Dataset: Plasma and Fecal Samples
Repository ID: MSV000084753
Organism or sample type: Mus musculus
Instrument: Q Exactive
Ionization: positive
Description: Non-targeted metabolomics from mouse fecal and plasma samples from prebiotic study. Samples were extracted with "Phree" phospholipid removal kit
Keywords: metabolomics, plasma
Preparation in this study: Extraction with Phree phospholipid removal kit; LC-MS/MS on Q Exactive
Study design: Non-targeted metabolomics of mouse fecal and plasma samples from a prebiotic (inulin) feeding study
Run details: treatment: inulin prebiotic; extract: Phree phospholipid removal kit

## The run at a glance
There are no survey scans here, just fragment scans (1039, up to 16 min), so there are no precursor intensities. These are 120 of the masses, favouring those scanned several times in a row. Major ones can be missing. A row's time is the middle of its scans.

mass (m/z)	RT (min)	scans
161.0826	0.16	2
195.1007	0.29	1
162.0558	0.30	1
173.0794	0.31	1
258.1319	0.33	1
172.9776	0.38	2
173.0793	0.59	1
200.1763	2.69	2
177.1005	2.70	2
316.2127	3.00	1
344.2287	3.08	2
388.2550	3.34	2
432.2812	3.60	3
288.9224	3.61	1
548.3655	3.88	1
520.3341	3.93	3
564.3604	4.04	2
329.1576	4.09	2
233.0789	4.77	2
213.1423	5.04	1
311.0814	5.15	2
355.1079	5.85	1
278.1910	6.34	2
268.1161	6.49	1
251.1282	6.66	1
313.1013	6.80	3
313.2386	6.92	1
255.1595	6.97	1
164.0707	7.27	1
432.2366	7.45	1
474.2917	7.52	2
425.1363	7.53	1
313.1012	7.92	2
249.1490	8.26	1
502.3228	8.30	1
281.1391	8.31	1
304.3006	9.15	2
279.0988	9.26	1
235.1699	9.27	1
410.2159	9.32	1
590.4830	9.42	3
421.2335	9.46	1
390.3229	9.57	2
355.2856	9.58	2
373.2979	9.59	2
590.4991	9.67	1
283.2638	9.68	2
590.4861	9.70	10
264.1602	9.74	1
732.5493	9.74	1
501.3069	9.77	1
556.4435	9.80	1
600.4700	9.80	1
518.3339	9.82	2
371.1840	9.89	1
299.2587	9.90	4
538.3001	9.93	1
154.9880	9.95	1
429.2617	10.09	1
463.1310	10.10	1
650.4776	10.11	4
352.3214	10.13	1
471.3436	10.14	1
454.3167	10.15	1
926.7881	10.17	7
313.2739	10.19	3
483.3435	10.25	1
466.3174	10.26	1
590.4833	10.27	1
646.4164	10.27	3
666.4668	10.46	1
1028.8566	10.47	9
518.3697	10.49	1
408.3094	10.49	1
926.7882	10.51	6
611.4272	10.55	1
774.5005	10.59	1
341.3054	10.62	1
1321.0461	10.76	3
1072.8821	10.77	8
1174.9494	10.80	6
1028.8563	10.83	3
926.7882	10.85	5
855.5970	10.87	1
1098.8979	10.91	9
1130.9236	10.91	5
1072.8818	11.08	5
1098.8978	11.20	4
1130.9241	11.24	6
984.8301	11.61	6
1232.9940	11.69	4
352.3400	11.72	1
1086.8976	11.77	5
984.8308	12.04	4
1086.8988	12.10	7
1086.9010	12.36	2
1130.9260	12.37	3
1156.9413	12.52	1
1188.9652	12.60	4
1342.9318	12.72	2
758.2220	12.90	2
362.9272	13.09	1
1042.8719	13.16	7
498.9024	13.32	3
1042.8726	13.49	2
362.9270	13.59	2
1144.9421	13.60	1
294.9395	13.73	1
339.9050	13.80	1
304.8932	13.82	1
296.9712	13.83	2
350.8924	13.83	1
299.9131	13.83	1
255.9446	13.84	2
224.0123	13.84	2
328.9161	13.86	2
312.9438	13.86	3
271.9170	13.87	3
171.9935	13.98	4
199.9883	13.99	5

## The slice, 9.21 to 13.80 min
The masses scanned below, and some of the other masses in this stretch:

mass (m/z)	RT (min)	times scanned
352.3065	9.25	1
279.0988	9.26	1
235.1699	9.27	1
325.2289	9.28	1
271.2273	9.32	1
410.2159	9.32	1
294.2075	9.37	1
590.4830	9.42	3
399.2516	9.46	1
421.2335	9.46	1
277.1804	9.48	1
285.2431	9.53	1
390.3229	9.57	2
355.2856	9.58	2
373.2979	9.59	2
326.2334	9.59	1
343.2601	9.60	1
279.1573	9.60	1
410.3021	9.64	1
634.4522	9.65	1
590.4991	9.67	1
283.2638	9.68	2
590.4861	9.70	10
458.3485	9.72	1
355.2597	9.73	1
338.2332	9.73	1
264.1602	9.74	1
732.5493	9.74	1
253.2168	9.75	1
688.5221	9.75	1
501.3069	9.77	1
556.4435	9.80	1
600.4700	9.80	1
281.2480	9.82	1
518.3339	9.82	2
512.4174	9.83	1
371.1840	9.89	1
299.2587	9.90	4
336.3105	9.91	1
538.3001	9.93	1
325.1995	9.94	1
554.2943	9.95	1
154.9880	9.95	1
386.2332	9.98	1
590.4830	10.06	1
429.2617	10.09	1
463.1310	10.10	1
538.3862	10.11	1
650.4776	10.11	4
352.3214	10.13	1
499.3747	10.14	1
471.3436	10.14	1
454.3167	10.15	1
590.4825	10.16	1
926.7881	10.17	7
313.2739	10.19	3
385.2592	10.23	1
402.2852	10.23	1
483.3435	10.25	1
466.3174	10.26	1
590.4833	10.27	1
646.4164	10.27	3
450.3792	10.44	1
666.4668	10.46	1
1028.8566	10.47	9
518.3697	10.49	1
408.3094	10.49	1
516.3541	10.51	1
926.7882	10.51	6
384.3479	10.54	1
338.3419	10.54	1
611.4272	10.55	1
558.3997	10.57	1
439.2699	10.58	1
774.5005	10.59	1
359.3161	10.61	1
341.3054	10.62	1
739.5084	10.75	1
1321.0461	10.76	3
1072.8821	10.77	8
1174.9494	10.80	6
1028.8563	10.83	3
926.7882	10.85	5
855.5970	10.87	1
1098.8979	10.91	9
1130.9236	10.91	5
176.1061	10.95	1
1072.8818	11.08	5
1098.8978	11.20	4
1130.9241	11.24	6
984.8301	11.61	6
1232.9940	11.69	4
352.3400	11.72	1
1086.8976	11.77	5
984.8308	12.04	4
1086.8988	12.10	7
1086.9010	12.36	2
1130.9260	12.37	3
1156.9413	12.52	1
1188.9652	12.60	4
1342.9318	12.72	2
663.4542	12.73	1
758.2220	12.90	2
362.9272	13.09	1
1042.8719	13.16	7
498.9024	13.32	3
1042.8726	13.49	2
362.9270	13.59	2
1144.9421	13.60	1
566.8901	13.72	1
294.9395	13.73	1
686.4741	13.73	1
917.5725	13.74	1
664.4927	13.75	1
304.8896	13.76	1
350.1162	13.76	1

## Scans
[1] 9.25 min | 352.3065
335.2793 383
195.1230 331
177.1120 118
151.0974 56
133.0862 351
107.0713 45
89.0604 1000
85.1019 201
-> Ion C18H42NO5+, likely [M+NH4]+ of C18H38O5; structure open. (p = 0.99). Likely class: Organooxygen compounds.
Possible structures for C18H38O5 [M+NH4]+ (probability): 2-[2-[2-(2-decoxyethoxy)ethoxy]ethoxy]ethanol, CCCCCCCCCCOCCOCCOCCOCCO, p=0.37; 2-[2-[2-[2-(8-methylnonoxy)ethoxy]ethoxy]ethoxy]ethanol, CC(C)CCCCCCCOCCOCCOCCOCCO, p=0.05; something else, p=0.58
Peak formulas, by exact mass: m/z 335.2793 C18H39O5+ (NH3 lost); m/z 195.1230 C8H19O5+ (C10H23N lost); m/z 151.0974 C6H15O4+; m/z 107.0713 C4H11O3+; m/z 85.1019 C6H13+

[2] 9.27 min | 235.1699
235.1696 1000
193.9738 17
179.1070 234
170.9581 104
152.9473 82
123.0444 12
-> Tentatively 3,5-Ditert-butyl-4-hydroxybenzaldehyde, CC(C)(C)c1cc(C=O)cc(C(C)(C)C)c1O (C15H22O2, [M+H]+). (p = 0.63).
Possible structures for C15H22O2 [M+H]+ (probability): 3,5-Ditert-butyl-4-hydroxybenzaldehyde, CC(C)(C)c1cc(C=O)cc(C(C)(C)C)c1O, p=0.63; 3,5-Di-tert-butylsalicylaldehyde, CC(C)(C)c1cc(C=O)c(O)c(C(C)(C)C)c1, p=0.16; something else, p=0.21
Peak formulas, by exact mass: m/z 235.1696 precursor; m/z 179.1070 C11H15O2+ (C4H8 lost); m/z 123.0444 C7H7O2+ (C8H16 lost)

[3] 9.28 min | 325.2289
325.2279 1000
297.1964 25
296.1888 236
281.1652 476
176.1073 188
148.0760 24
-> Ion formula C21H29N2O+; adduct and structure open. (p = 1.00). Likely class: Benzene and substituted derivatives.
Peak formulas, by exact mass: m/z 325.2279 precursor; m/z 297.1964 C19H25N2O+ (C2H4 lost); m/z 296.1888 C19H24N2O+•; m/z 281.1652 C18H21N2O+ (C3H8 lost); m/z 176.1073 C11H14NO+ (C10H15N lost); m/z 148.0760 C9H10NO+ (C12H19N lost)

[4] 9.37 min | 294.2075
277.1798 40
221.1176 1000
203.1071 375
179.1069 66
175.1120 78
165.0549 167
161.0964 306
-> Ion formula C17H28NO3+; adduct and structure open. (p = 1.00). Likely class: Benzene and substituted derivatives.
Peak formulas, by exact mass: m/z 277.1798 C17H25O3+ (NH3 lost); m/z 221.1176 C13H17O3+ (C4H11N lost); m/z 179.1069 C11H15O2+ (C6H13NO lost); m/z 175.1120 C12H15O+ (C5H13NO2 lost); m/z 165.0549 C9H9O3+ (C8H19N lost); m/z 161.0964 C11H13O+ (C6H15NO2 lost)

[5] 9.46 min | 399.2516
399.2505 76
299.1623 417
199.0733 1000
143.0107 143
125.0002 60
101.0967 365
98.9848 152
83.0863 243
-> [M+H]+ of Tri(butoxyethyl)phosphate (C18H39O7P); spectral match. CCCCOCCOP(=O)(OCCOCCCC)OCCOCCCC Isomers are not excluded. Class: Organic acids and derivatives / Organic phosphoric acids and derivatives.
Peak formulas, by exact mass: m/z 399.2505 precursor; m/z 299.1623 C12H28O6P+ (*OP(=O)(OCCOCCCC)OCCOCCCC); m/z 199.0733 C6H16O5P+; m/z 143.0107 C2H8O5P+; m/z 125.0002 C2H6O4P+; m/z 101.0967 C6H13O+ (*CCOCCCC); m/z 98.9848 H4O4P+; m/z 83.0863 C6H11+

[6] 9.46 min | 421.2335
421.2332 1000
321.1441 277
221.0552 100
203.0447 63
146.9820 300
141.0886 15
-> Comes out with scan 5, and together they fit one molecule, C18H39O7P, as [M+H]+ there and [M+Na]+ here. The ion is then C18H39NaO7P+.
Possible structures for C18H39O7P [M+Na]+ (probability): Tri(butoxyethyl)phosphate, CCCCOCCOP(=O)(OCCOCCCC)OCCOCCCC, p=0.17; something else, p=0.83
Peak formulas, by exact mass: m/z 421.2332 precursor; m/z 321.1441 C12H27NaO6P+ (C6H12O lost); m/z 221.0552 C6H15NaO5P+; m/z 203.0447 C6H13NaO4P+; m/z 146.9820 C2H5NaO4P+; m/z 141.0886 C6H14NaO2+

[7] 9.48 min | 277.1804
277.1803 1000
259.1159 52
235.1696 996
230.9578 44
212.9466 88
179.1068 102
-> Ion formula C17H25O3+; adduct and structure open. (p = 0.99).
Peak formulas, by exact mass: m/z 277.1803 precursor; m/z 235.1696 C15H23O2+ (C2H2O lost); m/z 179.1068 C11H15O2+ (C6H10O lost)

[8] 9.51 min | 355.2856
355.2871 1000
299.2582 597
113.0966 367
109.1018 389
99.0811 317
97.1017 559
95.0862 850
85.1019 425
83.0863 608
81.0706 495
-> Ion formula C21H39O4+; adduct and structure open. (p = 1.00).
Peak formulas, by exact mass: m/z 355.2871 precursor; m/z 299.2582 C18H35O3+ (C3H4O lost); m/z 113.0966 C7H13O+; m/z 109.1018 C8H13+; m/z 99.0811 C6H11O+; m/z 97.1017 C7H13+; m/z 95.0862 C7H11+; m/z 85.1019 C6H13+; m/z 83.0863 C6H11+; m/z 81.0706 C6H9+

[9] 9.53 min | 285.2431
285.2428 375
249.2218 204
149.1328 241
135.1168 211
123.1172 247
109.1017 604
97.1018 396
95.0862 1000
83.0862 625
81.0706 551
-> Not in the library, but it fragments like FA 16:1 offset by +30.0106 = +CH2O. Ion C17H33O3+, neutral C17H32O3. The scaffold is a hypothesis.
Peak formulas, by exact mass: m/z 285.2428 precursor; m/z 249.2218 C17H29O+ (2 H2O lost); m/z 149.1328 C11H17+; m/z 135.1168 C10H15+; m/z 123.1172 C9H15+ (C8H18O3 lost); m/z 109.1017 C8H13+ (C9H20O3 lost); m/z 97.1018 C7H13+ (C10H20O3 lost); m/z 95.0862 C7H11+ (C10H22O3 lost); m/z 83.0862 C6H11+; m/z 81.0706 C6H9+

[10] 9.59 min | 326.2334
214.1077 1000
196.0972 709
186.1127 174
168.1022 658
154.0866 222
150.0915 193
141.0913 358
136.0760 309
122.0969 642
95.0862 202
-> Ion formula C18H32NO4+; adduct and structure open. (p = 1.00).
Peak formulas, by exact mass: m/z 214.1077 C10H16NO4+ (C8H16 lost); m/z 196.0972 C10H14NO3+ (C8H18O lost); m/z 186.1127 C9H16NO3+ (C9H16O lost); m/z 168.1022 C9H14NO2+ (C9H18O2 lost); m/z 154.0866 C8H12NO2+ (C10H20O2 lost); m/z 150.0915 C9H12NO+ (C9H20O3 lost); m/z 141.0913 C8H13O2+ (C10H19NO2 lost); m/z 136.0760 C8H10NO+ (C10H22O3 lost); m/z 122.0969 C8H12N+; m/z 95.0862 C7H11+

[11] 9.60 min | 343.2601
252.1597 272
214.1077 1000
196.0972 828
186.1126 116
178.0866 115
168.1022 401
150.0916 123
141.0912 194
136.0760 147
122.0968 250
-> Ion C18H35N2O4+, likely [M+NH4]+ of C18H31NO4; structure open. (p = 0.98).
Peak formulas, by exact mass: m/z 214.1077 C10H16NO4+ (C8H19N lost); m/z 186.1126 C9H16NO3+ (C9H19NO lost); m/z 178.0866 C10H12NO2+; m/z 168.1022 C9H14NO2+ (C9H21NO2 lost); m/z 150.0916 C9H12NO+; m/z 141.0912 C8H13O2+; m/z 136.0760 C8H10NO+; m/z 122.0968 C8H12N+

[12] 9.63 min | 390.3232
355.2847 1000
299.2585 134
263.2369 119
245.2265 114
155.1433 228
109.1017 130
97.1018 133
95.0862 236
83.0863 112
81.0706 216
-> Likely the lipid MG 18:1;O (C21H40O5, [M+NH4]+). (p = 0.74).
Peak formulas, by exact mass: m/z 355.2847 C21H39O4+ (H2O + NH3 lost); m/z 299.2585 C18H35O3+ (C3H9NO2 lost); m/z 263.2369 C18H31O+; m/z 245.2265 C18H29+; m/z 155.1433 C10H19O+; m/z 109.1017 C8H13+; m/z 97.1018 C7H13+; m/z 95.0862 C7H11+; m/z 83.0863 C6H11+; m/z 81.0706 C6H9+

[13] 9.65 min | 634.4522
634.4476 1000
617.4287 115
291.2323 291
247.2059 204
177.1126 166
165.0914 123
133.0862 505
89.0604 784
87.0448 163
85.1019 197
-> C33H60O10, [M+NH4]+: Nonoxynol-9 or an isomer (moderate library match). CCCCCCCCCc1ccc(OCCOCCOCCOCCOCCOCCOCCOCCOCCO)cc1. Belongs to Phenol ethers.
Peak formulas, by exact mass: m/z 634.4476 precursor; m/z 617.4287 C33H61O10+ (NH3 lost); m/z 291.2323 C19H31O2+; m/z 247.2059 C17H27O+; m/z 177.1126 C8H17O4+; m/z 165.0914 C10H13O2+; m/z 133.0862 C6H13O3+; m/z 89.0604 C4H9O2+; m/z 87.0448 C4H7O2+; m/z 85.1019 C6H13+

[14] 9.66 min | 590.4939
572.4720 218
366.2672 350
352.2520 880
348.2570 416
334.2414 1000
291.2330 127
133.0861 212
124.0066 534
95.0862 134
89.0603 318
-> Small ions: 133.0861 C6H13O3+, 95.0862 C7H11+, 89.0603 C4H9O2+. Commonly read as 133.0861 (polyethylene glycol unit), 89.0603 (polyethylene glycol unit), though other structures fit. No confident formula. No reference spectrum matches.

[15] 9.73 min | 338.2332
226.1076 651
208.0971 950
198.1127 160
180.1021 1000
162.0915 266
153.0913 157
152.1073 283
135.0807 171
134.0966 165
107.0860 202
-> Ion formula C19H32NO4+; adduct and structure open. (p = 1.00).
Peak formulas, by exact mass: m/z 226.1076 C11H16NO4+ (C8H16 lost); m/z 208.0971 C11H14NO3+ (C8H18O lost); m/z 198.1127 C10H16NO3+ (C9H16O lost); m/z 180.1021 C10H14NO2+ (C9H18O2 lost); m/z 162.0915 C10H12NO+ (C9H20O3 lost); m/z 153.0913 C9H13O2+ (C10H19NO2 lost); m/z 152.1073 C9H14NO+ (C10H18O3 lost); m/z 135.0807 C9H11O+; m/z 134.0966 C9H12N+; m/z 107.0860 C8H11+

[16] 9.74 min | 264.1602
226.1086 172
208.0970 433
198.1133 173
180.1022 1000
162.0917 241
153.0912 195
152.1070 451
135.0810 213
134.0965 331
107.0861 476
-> Ion formula C15H22NO3+; adduct and structure open. (p = 0.99).
Peak formulas, by exact mass: m/z 208.0970 C11H14NO3+ (C4H8 lost); m/z 198.1133 C10H16NO3+ (C5H6 lost); m/z 180.1022 C10H14NO2+ (C5H8O lost); m/z 162.0917 C10H12NO+ (C5H10O2 lost); m/z 153.0912 C9H13O2+ (C6H9NO lost); m/z 152.1070 C9H14NO+ (C6H8O2 lost); m/z 135.0810 C9H11O+ (C6H11NO2 lost); m/z 134.0965 C9H12N+ (C6H10O3 lost); m/z 107.0861 C8H11+ (C7H11NO3 lost)

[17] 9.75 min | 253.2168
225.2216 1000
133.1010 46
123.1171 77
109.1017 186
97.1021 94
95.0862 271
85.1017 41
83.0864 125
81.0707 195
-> Ion formula C16H29O2+; adduct and structure open. (p = 1.00). Likely class: Fatty Acyls.
Peak formulas, by exact mass: m/z 225.2216 C15H29O+ (CO lost); m/z 133.1010 C10H13+; m/z 123.1171 C9H15+ (C7H14O2 lost); m/z 109.1017 C8H13+ (C8H16O2 lost); m/z 97.1021 C7H13+ (C9H16O2 lost); m/z 95.0862 C7H11+ (C9H18O2 lost); m/z 85.1017 C6H13+ (C10H16O2 lost); m/z 83.0864 C6H11+ (C10H18O2 lost); m/z 81.0707 C6H9+ (C10H20O2 lost)

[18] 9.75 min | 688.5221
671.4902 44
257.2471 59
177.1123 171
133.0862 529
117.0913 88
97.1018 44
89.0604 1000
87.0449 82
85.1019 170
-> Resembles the [M+NH4]+ spectrum of Polidocanol (CCCCCCCCCCCCOCCOCCOCCOCCOCCOCCOCCOCCOCCO, m/z 600.4681); the precursor differs by +C4H8O2. Likely C34H70O12, observed as [M+NH4]+. The formula is firmer than the structure.
Peak formulas, by exact mass: m/z 177.1123 C8H17O4+; m/z 133.0862 C6H13O3+; m/z 117.0913 C6H13O2+; m/z 97.1018 C7H13+; m/z 89.0604 C4H9O2+; m/z 87.0449 C4H7O2+; m/z 85.1019 C6H13+

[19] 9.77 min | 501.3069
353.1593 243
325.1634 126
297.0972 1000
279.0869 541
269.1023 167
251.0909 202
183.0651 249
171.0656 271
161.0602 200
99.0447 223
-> Best ion formula, uncertain: C26H45O9+. A better scan would help confirm this.

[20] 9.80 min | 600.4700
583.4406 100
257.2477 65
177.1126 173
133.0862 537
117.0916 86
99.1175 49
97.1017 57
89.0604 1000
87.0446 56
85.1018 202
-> Ion C30H66NO10+, likely [M+NH4]+ of C30H62O10; structure open. (p = 0.96). Likely class: Organooxygen compounds.
Possible structures for C30H62O10 [M+NH4]+ (probability): CCCCCCCCCCOCC(C)OCC(C)OCCOCCOCCOCCOCCOCCOCCO, p=0.51; Polidocanol, CCCCCCCCCCCCOCCOCCOCCOCCOCCOCCOCCOCCOCCO, p=0.03; something else, p=0.46
Peak formulas, by exact mass: m/z 257.2477 C16H33O2+; m/z 177.1126 C8H17O4+; m/z 133.0862 C6H13O3+; m/z 117.0916 C6H13O2+; m/z 99.1175 C7H15+; m/z 97.1017 C7H13+; m/z 89.0604 C4H9O2+; m/z 87.0446 C4H7O2+; m/z 85.1018 C6H13+

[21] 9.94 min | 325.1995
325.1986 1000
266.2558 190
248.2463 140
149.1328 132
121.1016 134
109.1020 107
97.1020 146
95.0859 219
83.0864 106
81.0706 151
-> Ion C16H30NaO5+, likely [M+Na]+ of C16H30O5; structure open. This ion alone may not settle the call. (p = 0.90).
Peak formulas, by exact mass: m/z 325.1986 precursor; m/z 149.1328 C11H17+; m/z 121.1016 C9H13+; m/z 109.1020 C8H13+; m/z 97.1020 C7H13+; m/z 95.0859 C7H11+; m/z 83.0864 C6H11+; m/z 81.0706 C6H9+

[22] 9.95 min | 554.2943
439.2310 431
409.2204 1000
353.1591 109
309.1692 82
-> Formula candidates: C26H45NNaO10+ 0.52; C32H44NO5S+ 0.13. Top candidate: [M+Na]+ of C26H45NO10. Under C26H45NNaO10+: assigned product ions: 439.2310 C21H36NaO8+, 409.2204 C20H34NaO7+, 309.1692 C15H26NaO5+. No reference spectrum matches.

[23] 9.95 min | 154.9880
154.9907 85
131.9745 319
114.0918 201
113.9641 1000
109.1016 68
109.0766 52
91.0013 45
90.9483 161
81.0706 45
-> Reads as inorganic or metal-containing ion. (p = 0.80)

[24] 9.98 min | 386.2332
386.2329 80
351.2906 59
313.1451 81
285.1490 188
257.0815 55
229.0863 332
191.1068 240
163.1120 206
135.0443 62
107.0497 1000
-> Ion C23H32NO4+, likely [M+NH4]+ of C23H28O4; structure open. (p = 0.91). Likely class: Benzene and substituted derivatives.
Possible structures for C23H28O4 [M+NH4]+ (probability): CC(C)(C)c1cc(C=O)cc(Cc2cc(C=O)cc(C(C)(C)C)c2O)c1O, p=0.12; CC(C)(C)c1cc(Cc2ccc(OC=O)c(C(C)(C)C)c2)ccc1OC=O (in silico), p=0.03; something else, p=0.85
Peak formulas, by exact mass: m/z 386.2329 precursor; m/z 313.1451 C19H21O4+ (C4H11N lost); m/z 285.1490 C18H21O3+ (C5H11NO lost); m/z 257.0815 C15H13O4+ (C8H19N lost); m/z 229.0863 C14H13O3+ (C9H19NO lost); m/z 191.1068 C12H15O2+ (C11H17NO2 lost); m/z 163.1120 C11H15O+; m/z 135.0443 C8H7O2+; m/z 107.0497 C7H7O+

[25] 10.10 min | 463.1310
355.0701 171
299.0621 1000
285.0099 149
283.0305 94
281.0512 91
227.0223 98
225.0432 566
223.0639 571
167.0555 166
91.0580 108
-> Reads as siloxane background ion. (p = 0.92)

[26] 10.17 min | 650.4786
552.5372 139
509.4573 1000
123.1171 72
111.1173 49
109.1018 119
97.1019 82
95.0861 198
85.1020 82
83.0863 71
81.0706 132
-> Fragments are those of a phosphatidylethanolamine. Mass fits PE 29:0, C34H68NO8P, as [M+H]+. Only the total of carbons and double bonds is known.
Peak formulas, by exact mass: m/z 509.4573 C32H61O4+ (C2H8NO4P lost); m/z 123.1171 C9H15+; m/z 111.1173 C8H15+; m/z 109.1018 C8H13+; m/z 97.1019 C7H13+; m/z 95.0861 C7H11+; m/z 85.1020 C6H13+; m/z 83.0863 C6H11+; m/z 81.0706 C6H9+

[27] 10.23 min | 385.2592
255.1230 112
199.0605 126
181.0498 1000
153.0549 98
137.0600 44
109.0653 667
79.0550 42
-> Ion C21H37O6+, likely [M+H]+ of C21H36O6; structure open. (p = 0.97).
Possible structures for C21H36O6 [M+H]+ (probability): tributyl cyclohexane-1,2,3-tricarboxylate, CCCCOC(=O)C1CCCC(C(=O)OCCCC)C1C(=O)OCCCC, p=0.22; tributyl cyclohexane-1,2,4-tricarboxylate, CCCCOC(=O)C1CCC(C(=O)OCCCC)C(C(=O)OCCCC)C1, p=0.15; tris(2-methylpropyl) cyclohexane-1,2,3-tricarboxylate, CC(C)COC(=O)C1CCCC(C(=O)OCC(C)C)C1C(=O)OCC(C)C, p=0.09; tributyl cyclohexane-1,3,5-tricarboxylate, CCCCOC(=O)C1CC(C(=O)OCCCC)CC(C(=O)OCCCC)C1, p=0.06; tris(2-methylpropyl) cyclohexane-1,2,4-tricarboxylate, CC(C)COC(=O)C1CCC(C(=O)OCC(C)C)C(C(=O)OCC(C)C)C1, p=0.06; something else, p=0.42
Peak formulas, by exact mass: m/z 255.1230 C13H19O5+ (C8H18O lost); m/z 199.0605 C9H11O5+ (C12H26O lost); m/z 181.0498 C9H9O4+; m/z 153.0549 C8H9O3+; m/z 137.0600 C8H9O2+; m/z 109.0653 C7H9O+; m/z 79.0550 C6H7+

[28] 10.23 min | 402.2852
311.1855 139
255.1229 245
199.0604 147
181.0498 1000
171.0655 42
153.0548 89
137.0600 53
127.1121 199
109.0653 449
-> Appears at about the same time as scan 27, and the two masses fit one molecule, C21H36O6, as [M+H]+ there and [M+NH4]+ here. The ion is then C21H40NO6+.
Possible structures for C21H36O6 [M+NH4]+ (probability): tributyl cyclohexane-1,2,4-tricarboxylate, CCCCOC(=O)C1CCC(C(=O)OCCCC)C(C(=O)OCCCC)C1, p=0.22; tributyl cyclohexane-1,2,3-tricarboxylate, CCCCOC(=O)C1CCCC(C(=O)OCCCC)C1C(=O)OCCCC, p=0.13; tributyl cyclohexane-1,3,5-tricarboxylate, CCCCOC(=O)C1CC(C(=O)OCCCC)CC(C(=O)OCCCC)C1, p=0.11; tris(2-methylpropyl) cyclohexane-1,2,3-tricarboxylate, CC(C)COC(=O)C1CCCC(C(=O)OCC(C)C)C1C(=O)OCC(C)C, p=0.09; tris(2-methylpropyl) cyclohexane-1,3,5-tricarboxylate, CC(C)COC(=O)C1CC(C(=O)OCC(C)C)CC(C(=O)OCC(C)C)C1, p=0.07; something else, p=0.38
Peak formulas, by exact mass: m/z 199.0604 C9H11O5+; m/z 181.0498 C9H9O4+; m/z 171.0655 C8H11O4+; m/z 153.0548 C8H9O3+; m/z 137.0600 C8H9O2+; m/z 127.1121 C8H15O+; m/z 109.0653 C7H9O+

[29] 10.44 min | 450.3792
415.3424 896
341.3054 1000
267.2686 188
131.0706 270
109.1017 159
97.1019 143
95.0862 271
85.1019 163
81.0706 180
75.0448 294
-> Ion C24H52NO6+, likely [M+NH4]+ of C24H48O6; structure open. (p = 1.00). Likely class: Glycerolipids.
Possible structures for C24H48O6 [M+NH4]+ (probability): 3-(2,3-Dihydroxypropoxy)-2-hydroxypropyl stearate, CCCCCCCCCCCCCCCCCC(=O)OCC(O)COCC(O)CO, p=0.49; CCCCCCCCCCCCCCCCCC(=O)OC(CO)COCC(O)CO, p=0.09; CC(C)CCCCCCCCCCCCCCC(=O)OCC(O)COCC(O)CO, p=0.07; [2-(2,3-dihydroxypropoxy)-3-hydroxypropyl] octadecanoate, CCCCCCCCCCCCCCCCCC(=O)OCC(CO)OCC(O)CO, p=0.04; something else, p=0.31
Peak formulas, by exact mass: m/z 415.3424 C24H47O5+ (H2O + NH3 lost); m/z 341.3054 C21H41O3+; m/z 131.0706 C6H11O3+; m/z 109.1017 C8H13+; m/z 97.1019 C7H13+; m/z 95.0862 C7H11+; m/z 85.1019 C6H13+; m/z 81.0706 C6H9+; m/z 75.0448 C3H7O2+

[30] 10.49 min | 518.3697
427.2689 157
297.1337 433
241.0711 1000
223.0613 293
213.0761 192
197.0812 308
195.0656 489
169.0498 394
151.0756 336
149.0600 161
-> Ion C27H52NO8+, likely [M+NH4]+ of C27H48O8; structure open. (p = 0.95).
Peak formulas, by exact mass: m/z 241.0711 C11H13O6+; m/z 223.0613 C11H11O5+; m/z 213.0761 C10H13O5+; m/z 197.0812 C10H13O4+; m/z 195.0656 C10H11O4+; m/z 169.0498 C8H9O4+; m/z 151.0756 C9H11O2+; m/z 149.0600 C9H9O2+

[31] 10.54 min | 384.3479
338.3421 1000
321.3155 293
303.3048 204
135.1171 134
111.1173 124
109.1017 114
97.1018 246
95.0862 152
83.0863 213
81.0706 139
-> Ion C23H46NO3+, likely [M+H]+ of C23H45NO3; structure open. (p = 0.98).
Possible structures for C23H45NO3 [M+H]+ (probability): 23-amino-23-oxotricosanoic acid, NC(=O)CCCCCCCCCCCCCCCCCCCCCC(=O)O, p=0.14; something else, p=0.86
Peak formulas, by exact mass: m/z 338.3421 C22H44NO+ (CH2O2 lost); m/z 321.3155 C22H41O+ (CH5NO2 lost); m/z 303.3048 C22H39+; m/z 135.1171 C10H15+; m/z 111.1173 C8H15+; m/z 109.1017 C8H13+; m/z 97.1018 C7H13+; m/z 95.0862 C7H11+; m/z 83.0863 C6H11+; m/z 81.0706 C6H9+

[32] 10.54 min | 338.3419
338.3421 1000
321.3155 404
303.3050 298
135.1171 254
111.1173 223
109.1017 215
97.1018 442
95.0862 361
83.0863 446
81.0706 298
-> Ion formula C22H44NO+; adduct and structure open. (p = 1.00). Likely class: Fatty Acyls.
Peak formulas, by exact mass: m/z 338.3421 precursor; m/z 321.3155 C22H41O+ (NH3 lost); m/z 303.3050 C22H39+ (H2O + NH3 lost); m/z 135.1171 C10H15+; m/z 111.1173 C8H15+; m/z 109.1017 C8H13+; m/z 97.1018 C7H13+; m/z 95.0862 C7H11+; m/z 83.0863 C6H11+; m/z 81.0706 C6H9+

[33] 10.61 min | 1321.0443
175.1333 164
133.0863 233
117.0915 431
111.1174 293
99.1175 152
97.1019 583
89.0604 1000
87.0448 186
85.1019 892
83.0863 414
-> Small ions: 133.0863 C6H13O3+, 117.0915 C6H13O2+, 111.1174 C8H15+, 99.1175 C7H15+, 97.1019 C7H13+, 89.0604 C4H9O2+, 87.0448 C4H7O2+, 85.1019 C6H13+, 83.0863 C6H11+. Commonly read as 133.0863 (polyethylene glycol unit), 89.0604 (polyethylene glycol unit), though other structures fit. No confident formula. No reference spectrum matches.

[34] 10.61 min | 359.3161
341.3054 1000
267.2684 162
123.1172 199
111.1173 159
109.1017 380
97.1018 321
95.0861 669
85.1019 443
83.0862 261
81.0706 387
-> C21H42O4, [M+H]+: MG 18:0 or an isomer (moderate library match). Class: monoacylglycerol.
Peak formulas, by exact mass: m/z 341.3054 C21H41O3+ (H2O lost); m/z 267.2684 C18H35O+ (C3H8O3 lost); m/z 123.1172 C9H15+; m/z 111.1173 C8H15+; m/z 109.1017 C8H13+; m/z 97.1018 C7H13+; m/z 95.0861 C7H11+; m/z 85.1019 C6H13+; m/z 83.0862 C6H11+; m/z 81.0706 C6H9+

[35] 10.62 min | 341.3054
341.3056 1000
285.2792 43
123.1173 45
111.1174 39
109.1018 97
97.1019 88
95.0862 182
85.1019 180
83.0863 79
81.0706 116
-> Appears at about the same time as scan 34, and together they fit one molecule, C21H42O4, as [M+H]+ there and [M+H-H2O]+ here. The ion is then C21H41O3+.
Peak formulas, by exact mass: m/z 341.3056 precursor; m/z 285.2792 C18H37O2+ (C3H4O lost); m/z 123.1173 C9H15+; m/z 111.1174 C8H15+; m/z 109.1018 C8H13+; m/z 97.1019 C7H13+; m/z 95.0862 C7H11+; m/z 85.1019 C6H13+; m/z 83.0863 C6H11+; m/z 81.0706 C6H9+

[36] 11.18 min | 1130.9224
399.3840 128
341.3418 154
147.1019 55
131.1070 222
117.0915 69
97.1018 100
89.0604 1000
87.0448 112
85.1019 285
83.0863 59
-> Small ions: 147.1019 C7H15O3+, 131.1070 C7H15O2+, 117.0915 C6H13O2+, 97.1018 C7H13+, 89.0604 C4H9O2+, 87.0448 C4H7O2+, 85.1019 C6H13+, 83.0863 C6H11+. Commonly read as 89.0604 (polyethylene glycol unit), though other structures fit. No confident formula. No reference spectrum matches.

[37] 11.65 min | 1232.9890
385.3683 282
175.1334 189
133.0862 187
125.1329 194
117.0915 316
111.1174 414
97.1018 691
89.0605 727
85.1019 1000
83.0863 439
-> Small ions: 133.0862 C6H13O3+, 125.1329 C9H17+, 117.0915 C6H13O2+, 111.1174 C8H15+, 97.1018 C7H13+, 89.0605 C4H9O2+, 85.1019 C6H13+, 83.0863 C6H11+. Commonly read as 133.0862 (polyethylene glycol unit), 89.0605 (polyethylene glycol unit), though other structures fit. No confident formula. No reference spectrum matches.

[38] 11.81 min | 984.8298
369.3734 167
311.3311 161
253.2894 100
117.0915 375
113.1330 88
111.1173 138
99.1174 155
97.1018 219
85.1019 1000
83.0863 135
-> Ion C54H114NO13+, likely [M+NH4]+ of C54H110O13; structure open. (p = 0.82).
Possible structures for C54H110O13 [M+NH4]+ (probability): CCCCCCCCCCCCCCCCCCOCC(C)OCC(C)OCC(C)OCC(C)OCC(C)OCC(C)OCC(C)OCC(C)OCC(C)OCC(C)OCC(C)OCC(C)O (in silico), p=0.16; something else, p=0.84
Peak formulas, by exact mass: m/z 369.3734 C24H49O2+; m/z 311.3311 C21H43O+; m/z 253.2894 C18H37+; m/z 117.0915 C6H13O2+; m/z 113.1330 C8H17+; m/z 111.1173 C8H15+; m/z 99.1174 C7H15+; m/z 97.1018 C7H13+; m/z 85.1019 C6H13+; m/z 83.0863 C6H11+

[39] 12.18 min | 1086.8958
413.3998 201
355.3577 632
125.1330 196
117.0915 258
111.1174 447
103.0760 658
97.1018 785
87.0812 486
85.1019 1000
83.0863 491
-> Small ions: 125.1330 C9H17+, 117.0915 C6H13O2+, 111.1174 C8H15+, 103.0760 C5H11O2+, 97.1018 C7H13+, 87.0812 C5H11O+, 85.1019 C6H13+, 83.0863 C6H11+. No confident formula. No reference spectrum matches.

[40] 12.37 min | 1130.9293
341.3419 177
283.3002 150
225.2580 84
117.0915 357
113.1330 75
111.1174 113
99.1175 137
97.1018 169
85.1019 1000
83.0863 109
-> Small ions: 117.0915 C6H13O2+, 113.1330 C8H17+, 111.1174 C8H15+, 99.1175 C7H15+, 97.1018 C7H13+, 85.1019 C6H13+, 83.0863 C6H11+. No confident formula. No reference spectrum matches.

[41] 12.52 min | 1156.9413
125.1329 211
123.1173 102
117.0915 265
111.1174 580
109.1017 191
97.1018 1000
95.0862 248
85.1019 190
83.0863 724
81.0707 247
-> Small ions: 125.1329 C9H17+, 123.1173 C9H15+, 117.0915 C6H13O2+, 111.1174 C8H15+, 109.1017 C8H13+, 97.1018 C7H13+, 95.0862 C7H11+, 85.1019 C6H13+, 83.0863 C6H11+, 81.0707 C6H9+. No confident formula. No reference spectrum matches.

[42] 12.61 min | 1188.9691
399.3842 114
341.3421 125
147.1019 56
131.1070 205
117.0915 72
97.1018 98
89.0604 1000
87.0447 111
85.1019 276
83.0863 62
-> Small ions: 147.1019 C7H15O3+, 131.1070 C7H15O2+, 117.0915 C6H13O2+, 97.1018 C7H13+, 89.0604 C4H9O2+, 87.0447 C4H7O2+, 85.1019 C6H13+, 83.0863 C6H11+. Commonly read as 89.0604 (polyethylene glycol unit), though other structures fit. No confident formula. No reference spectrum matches.

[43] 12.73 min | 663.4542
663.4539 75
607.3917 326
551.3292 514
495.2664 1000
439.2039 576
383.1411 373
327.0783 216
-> [M+H]+ of Tris(2,4-di-tert-butylphenyl)phosphate (C42H63O4P); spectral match. CC(C)(C)c1ccc(OP(=O)(Oc2ccc(C(C)(C)C)cc2C(C)(C)C)Oc2ccc(C(C)(C)C)cc2C(C)(C)C)c(C(C)(C)C)c1. Compound class: Organic phosphoric acids and derivatives.
Peak formulas, by exact mass: m/z 663.4539 precursor; m/z 607.3917 C38H56O4P+ (C4H8 lost); m/z 551.3292 C34H48O4P+ (C8H16 lost); m/z 495.2664 C30H40O4P+ (C12H24 lost); m/z 439.2039 C26H32O4P+; m/z 383.1411 C22H24O4P+

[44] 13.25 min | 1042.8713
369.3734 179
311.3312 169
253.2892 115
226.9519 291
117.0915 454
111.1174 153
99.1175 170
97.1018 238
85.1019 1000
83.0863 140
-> Ion C57H120NO14+, likely [M+NH4]+ of C57H116O14; structure open. (p = 0.80).
Possible structures for C57H116O14 [M+NH4]+ (probability): CCCCCCCCCCCCCCCCCCOCC(C)OCC(C)OCC(C)OCC(C)OCC(C)OCC(C)OCC(C)OCC(C)OCC(C)OCC(C)OCC(C)OCC(C)OCC(C)O (in silico), p=0.18; something else, p=0.82
Peak formulas, by exact mass: m/z 369.3734 C24H49O2+; m/z 311.3312 C21H43O+; m/z 253.2892 C18H37+; m/z 117.0915 C6H13O2+; m/z 111.1174 C8H15+; m/z 99.1175 C7H15+; m/z 97.1018 C7H13+; m/z 85.1019 C6H13+; m/z 83.0863 C6H11+

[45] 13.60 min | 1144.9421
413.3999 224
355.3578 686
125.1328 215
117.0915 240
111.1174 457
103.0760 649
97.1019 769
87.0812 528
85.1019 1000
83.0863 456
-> Small ions: 125.1328 C9H17+, 117.0915 C6H13O2+, 111.1174 C8H15+, 103.0760 C5H11O2+, 97.1019 C7H13+, 87.0812 C5H11O+, 85.1019 C6H13+, 83.0863 C6H11+. No confident formula. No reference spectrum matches.

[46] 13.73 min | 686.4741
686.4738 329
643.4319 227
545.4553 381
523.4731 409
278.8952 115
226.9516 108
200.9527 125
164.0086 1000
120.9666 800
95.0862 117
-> Ion C35H70NNaO8P+, likely [M+Na]+ of C35H70NO8P; structure open. (p = 0.97). Likely class: Glycerophospholipids.
Peak formulas, by exact mass: m/z 686.4738 precursor; m/z 643.4319 C33H65NaO8P+ (C2H5N lost); m/z 545.4553 C33H62NaO4+ (C2H8NO4P lost); m/z 164.0086 C2H8NNaO4P+; m/z 95.0862 C7H11+

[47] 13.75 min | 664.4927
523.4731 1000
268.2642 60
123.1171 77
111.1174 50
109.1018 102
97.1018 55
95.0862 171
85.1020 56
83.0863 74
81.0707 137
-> Elutes with scan 46, and the two masses fit one molecule, C35H70NO8P, as [M+Na]+ there and [M+H]+ here. phosphatidylethanolamine; PE 30:0; C35H70NO8P; [M+H]+.
Peak formulas, by exact mass: m/z 523.4731 C33H63O4+ (C2H8NO4P lost); m/z 268.2642 C17H34NO+; m/z 123.1171 C9H15+; m/z 111.1174 C8H15+; m/z 109.1018 C8H13+; m/z 97.1018 C7H13+; m/z 95.0862 C7H11+; m/z 85.1020 C6H13+; m/z 83.0863 C6H11+; m/z 81.0707 C6H9+

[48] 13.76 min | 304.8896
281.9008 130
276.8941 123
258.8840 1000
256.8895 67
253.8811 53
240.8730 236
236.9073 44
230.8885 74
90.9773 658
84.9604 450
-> Reads as inorganic or metal-containing ion. (p = 0.80)

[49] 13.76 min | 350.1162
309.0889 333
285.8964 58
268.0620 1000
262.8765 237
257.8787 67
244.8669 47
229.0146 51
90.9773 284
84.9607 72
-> Formula candidates: C17H21NO5P+ 0.51. Top candidate: [M+H]+ of C17H20NO5P. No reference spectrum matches.

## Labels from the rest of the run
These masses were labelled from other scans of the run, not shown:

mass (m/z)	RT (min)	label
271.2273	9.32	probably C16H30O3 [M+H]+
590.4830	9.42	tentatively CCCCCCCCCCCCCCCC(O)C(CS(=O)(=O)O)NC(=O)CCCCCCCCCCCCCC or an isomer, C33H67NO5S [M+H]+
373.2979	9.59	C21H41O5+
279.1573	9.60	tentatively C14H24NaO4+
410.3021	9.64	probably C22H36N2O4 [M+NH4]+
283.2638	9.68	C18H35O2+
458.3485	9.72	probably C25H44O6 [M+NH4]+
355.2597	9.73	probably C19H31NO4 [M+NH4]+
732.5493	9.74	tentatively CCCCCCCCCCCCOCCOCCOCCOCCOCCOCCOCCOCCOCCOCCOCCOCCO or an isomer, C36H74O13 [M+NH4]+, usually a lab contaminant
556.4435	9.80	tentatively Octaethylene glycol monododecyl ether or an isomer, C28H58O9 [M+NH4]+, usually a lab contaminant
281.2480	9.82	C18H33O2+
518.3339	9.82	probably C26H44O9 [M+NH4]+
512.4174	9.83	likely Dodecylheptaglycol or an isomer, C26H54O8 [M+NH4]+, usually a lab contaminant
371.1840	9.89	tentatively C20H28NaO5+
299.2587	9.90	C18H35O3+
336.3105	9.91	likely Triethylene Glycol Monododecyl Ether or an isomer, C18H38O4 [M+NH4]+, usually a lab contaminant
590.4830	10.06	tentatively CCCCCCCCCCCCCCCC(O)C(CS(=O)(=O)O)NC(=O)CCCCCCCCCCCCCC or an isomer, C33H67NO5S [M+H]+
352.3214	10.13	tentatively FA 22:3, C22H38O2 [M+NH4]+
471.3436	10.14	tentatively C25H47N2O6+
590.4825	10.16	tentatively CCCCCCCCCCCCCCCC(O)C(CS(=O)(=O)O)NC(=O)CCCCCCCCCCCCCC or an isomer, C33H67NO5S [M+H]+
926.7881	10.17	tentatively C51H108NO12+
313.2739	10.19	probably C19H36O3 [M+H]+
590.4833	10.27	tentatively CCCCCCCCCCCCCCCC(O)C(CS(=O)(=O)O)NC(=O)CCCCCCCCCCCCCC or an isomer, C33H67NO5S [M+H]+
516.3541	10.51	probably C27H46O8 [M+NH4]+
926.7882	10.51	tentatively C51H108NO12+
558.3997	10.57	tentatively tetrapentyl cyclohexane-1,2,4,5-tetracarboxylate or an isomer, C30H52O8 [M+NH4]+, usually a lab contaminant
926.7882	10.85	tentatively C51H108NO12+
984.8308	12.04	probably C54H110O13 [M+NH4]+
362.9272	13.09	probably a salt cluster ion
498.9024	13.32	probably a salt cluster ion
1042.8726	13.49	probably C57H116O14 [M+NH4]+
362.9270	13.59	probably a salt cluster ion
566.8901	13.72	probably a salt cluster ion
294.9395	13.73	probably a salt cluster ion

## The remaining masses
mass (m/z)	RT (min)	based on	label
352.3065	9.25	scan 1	probably C18H38O5 [M+NH4]+
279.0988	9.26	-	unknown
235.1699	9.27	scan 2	tentatively 3,5-Ditert-butyl-4-hydroxybenzaldehyde, C15H22O2 [M+H]+, usually a lab contaminant
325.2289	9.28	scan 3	C21H29N2O+
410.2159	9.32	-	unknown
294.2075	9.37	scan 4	C17H28NO3+
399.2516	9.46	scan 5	putatively Tri(butoxyethyl)phosphate, C18H39O7P [M+H]+, usually a lab contaminant
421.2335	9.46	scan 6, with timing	probably [M+Na]+ of the molecule that gives 399.2516 (putatively Tri(butoxyethyl)phosphate), usually a lab contaminant
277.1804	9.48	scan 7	C17H25O3+
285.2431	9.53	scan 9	C17H33O3+
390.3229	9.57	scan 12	likely MG 18:1;O, C21H40O5 [M+NH4]+
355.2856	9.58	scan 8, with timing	probably [M+H-H2O]+ of the molecule that gives 390.3229 (likely MG 18:1;O)
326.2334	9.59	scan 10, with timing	probably [M+H]+ of the molecule that gives 343.2601 (C18H31NO4)
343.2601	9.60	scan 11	probably C18H31NO4 [M+NH4]+
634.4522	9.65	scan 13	tentatively Nonoxynol-9 or an isomer, C33H60O10 [M+NH4]+, usually a lab contaminant
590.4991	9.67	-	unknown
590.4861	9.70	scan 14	unknown
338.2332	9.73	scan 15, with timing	probably [M+H]+ of the molecule that gives 355.2597 (C19H31NO4)
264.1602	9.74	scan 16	C15H22NO3+
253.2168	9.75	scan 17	C16H29O2+
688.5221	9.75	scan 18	probably C34H70O12 [M+NH4]+, in a PEG-type series, so probably a contaminant
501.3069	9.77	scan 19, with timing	probably [M+H]+ of the molecule that gives 518.3339 (C26H44O9)
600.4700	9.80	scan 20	probably C30H62O10 [M+NH4]+, in a PEG-type series, so probably a contaminant
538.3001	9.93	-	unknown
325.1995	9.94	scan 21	probably C16H30O5 [M+Na]+
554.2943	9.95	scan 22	unknown
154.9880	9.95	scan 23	probably an inorganic or metal-containing ion
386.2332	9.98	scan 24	probably C23H28O4 [M+NH4]+
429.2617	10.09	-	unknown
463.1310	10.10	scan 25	probably a siloxane background ion
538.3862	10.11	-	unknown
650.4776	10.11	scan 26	PE 29:0, C34H68NO8P [M+H]+
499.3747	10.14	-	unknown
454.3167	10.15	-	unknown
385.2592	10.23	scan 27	probably C21H36O6 [M+H]+
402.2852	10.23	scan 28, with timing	probably [M+NH4]+ of the molecule that gives 385.2592 (C21H36O6)
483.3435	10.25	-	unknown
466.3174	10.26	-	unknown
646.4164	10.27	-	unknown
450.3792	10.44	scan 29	probably C24H48O6 [M+NH4]+
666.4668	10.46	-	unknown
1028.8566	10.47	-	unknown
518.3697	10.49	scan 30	probably C27H48O8 [M+NH4]+
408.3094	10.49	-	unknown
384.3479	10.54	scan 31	probably C23H45NO3 [M+H]+
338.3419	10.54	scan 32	C22H44NO+
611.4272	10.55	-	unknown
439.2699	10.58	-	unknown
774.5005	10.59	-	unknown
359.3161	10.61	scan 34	tentatively MG 18:0 or an isomer, C21H42O4 [M+H]+
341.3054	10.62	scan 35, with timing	probably [M+H-H2O]+ of the molecule that gives 359.3161 (tentatively MG 18:0 or an isomer)
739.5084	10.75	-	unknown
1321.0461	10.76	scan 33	unknown
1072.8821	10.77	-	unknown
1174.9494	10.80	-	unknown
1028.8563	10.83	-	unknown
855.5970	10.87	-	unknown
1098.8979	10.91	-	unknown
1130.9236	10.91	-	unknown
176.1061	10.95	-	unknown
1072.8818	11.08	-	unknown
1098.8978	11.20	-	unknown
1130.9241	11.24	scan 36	unknown
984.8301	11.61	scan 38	probably C54H110O13 [M+NH4]+
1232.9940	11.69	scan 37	unknown
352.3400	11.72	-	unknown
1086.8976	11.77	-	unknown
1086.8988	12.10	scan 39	unknown
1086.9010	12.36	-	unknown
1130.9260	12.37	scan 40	unknown
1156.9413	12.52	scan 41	unknown
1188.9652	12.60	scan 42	unknown
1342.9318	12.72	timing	probably [2M+NH4]+ of the molecule that gives 663.4542 (putatively Tris(2,4-di-tert-butylphenyl)phosphate), usually a lab contaminant
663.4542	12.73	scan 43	putatively Tris(2,4-di-tert-butylphenyl)phosphate, C42H63O4P [M+H]+, usually a lab contaminant
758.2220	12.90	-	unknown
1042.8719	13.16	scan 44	probably C57H116O14 [M+NH4]+
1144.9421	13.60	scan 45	unknown
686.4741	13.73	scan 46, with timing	probably [M+Na]+ of the molecule that gives 664.4927 (PE 30:0)
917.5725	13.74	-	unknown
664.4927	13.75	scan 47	PE 30:0, C35H70NO8P [M+H]+
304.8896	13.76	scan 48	probably an inorganic or metal-containing ion
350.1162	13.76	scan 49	unknown

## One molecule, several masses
- At 9.46 min, 2 masses probably come from one molecule, putatively Tri(butoxyethyl)phosphate (C18H39O7P), usually a lab contaminant: 399.2516 [M+H]+ and 421.2335 [M+Na]+.
- At 9.57 min, 2 masses probably come from one molecule, likely MG 18:1;O (C21H40O5): 390.3229 [M+NH4]+ and 355.2856 [M+H-H2O]+.
- At 9.60 min, 2 masses probably come from one molecule, C18H31NO4: 343.2601 [M+NH4]+ and 326.2334 [M+H]+.
- At 9.73 min, 2 masses probably come from one molecule, C19H31NO4: 355.2597 [M+NH4]+ and 338.2332 [M+H]+.
- At 9.82 min, 2 masses probably come from one molecule, C26H44O9: 518.3339 [M+NH4]+ and 501.3069 [M+H]+.
- At 10.23 min, 2 masses probably come from one molecule, C21H36O6: 385.2592 [M+H]+ and 402.2852 [M+NH4]+.
- At 10.61 min, 2 masses probably come from one molecule, tentatively MG 18:0 or an isomer (C21H42O4): 359.3161 [M+H]+ and 341.3054 [M+H-H2O]+.
- At 12.73 min, 2 masses probably come from one molecule, putatively Tris(2,4-di-tert-butylphenyl)phosphate (C42H63O4P), usually a lab contaminant: 663.4542 [M+H]+ and 1342.9318 [2M+NH4]+.
- At 13.75 min, 2 masses probably come from one molecule, PE 30:0 (C35H70NO8P): 664.4927 [M+H]+ and 686.4741 [M+Na]+.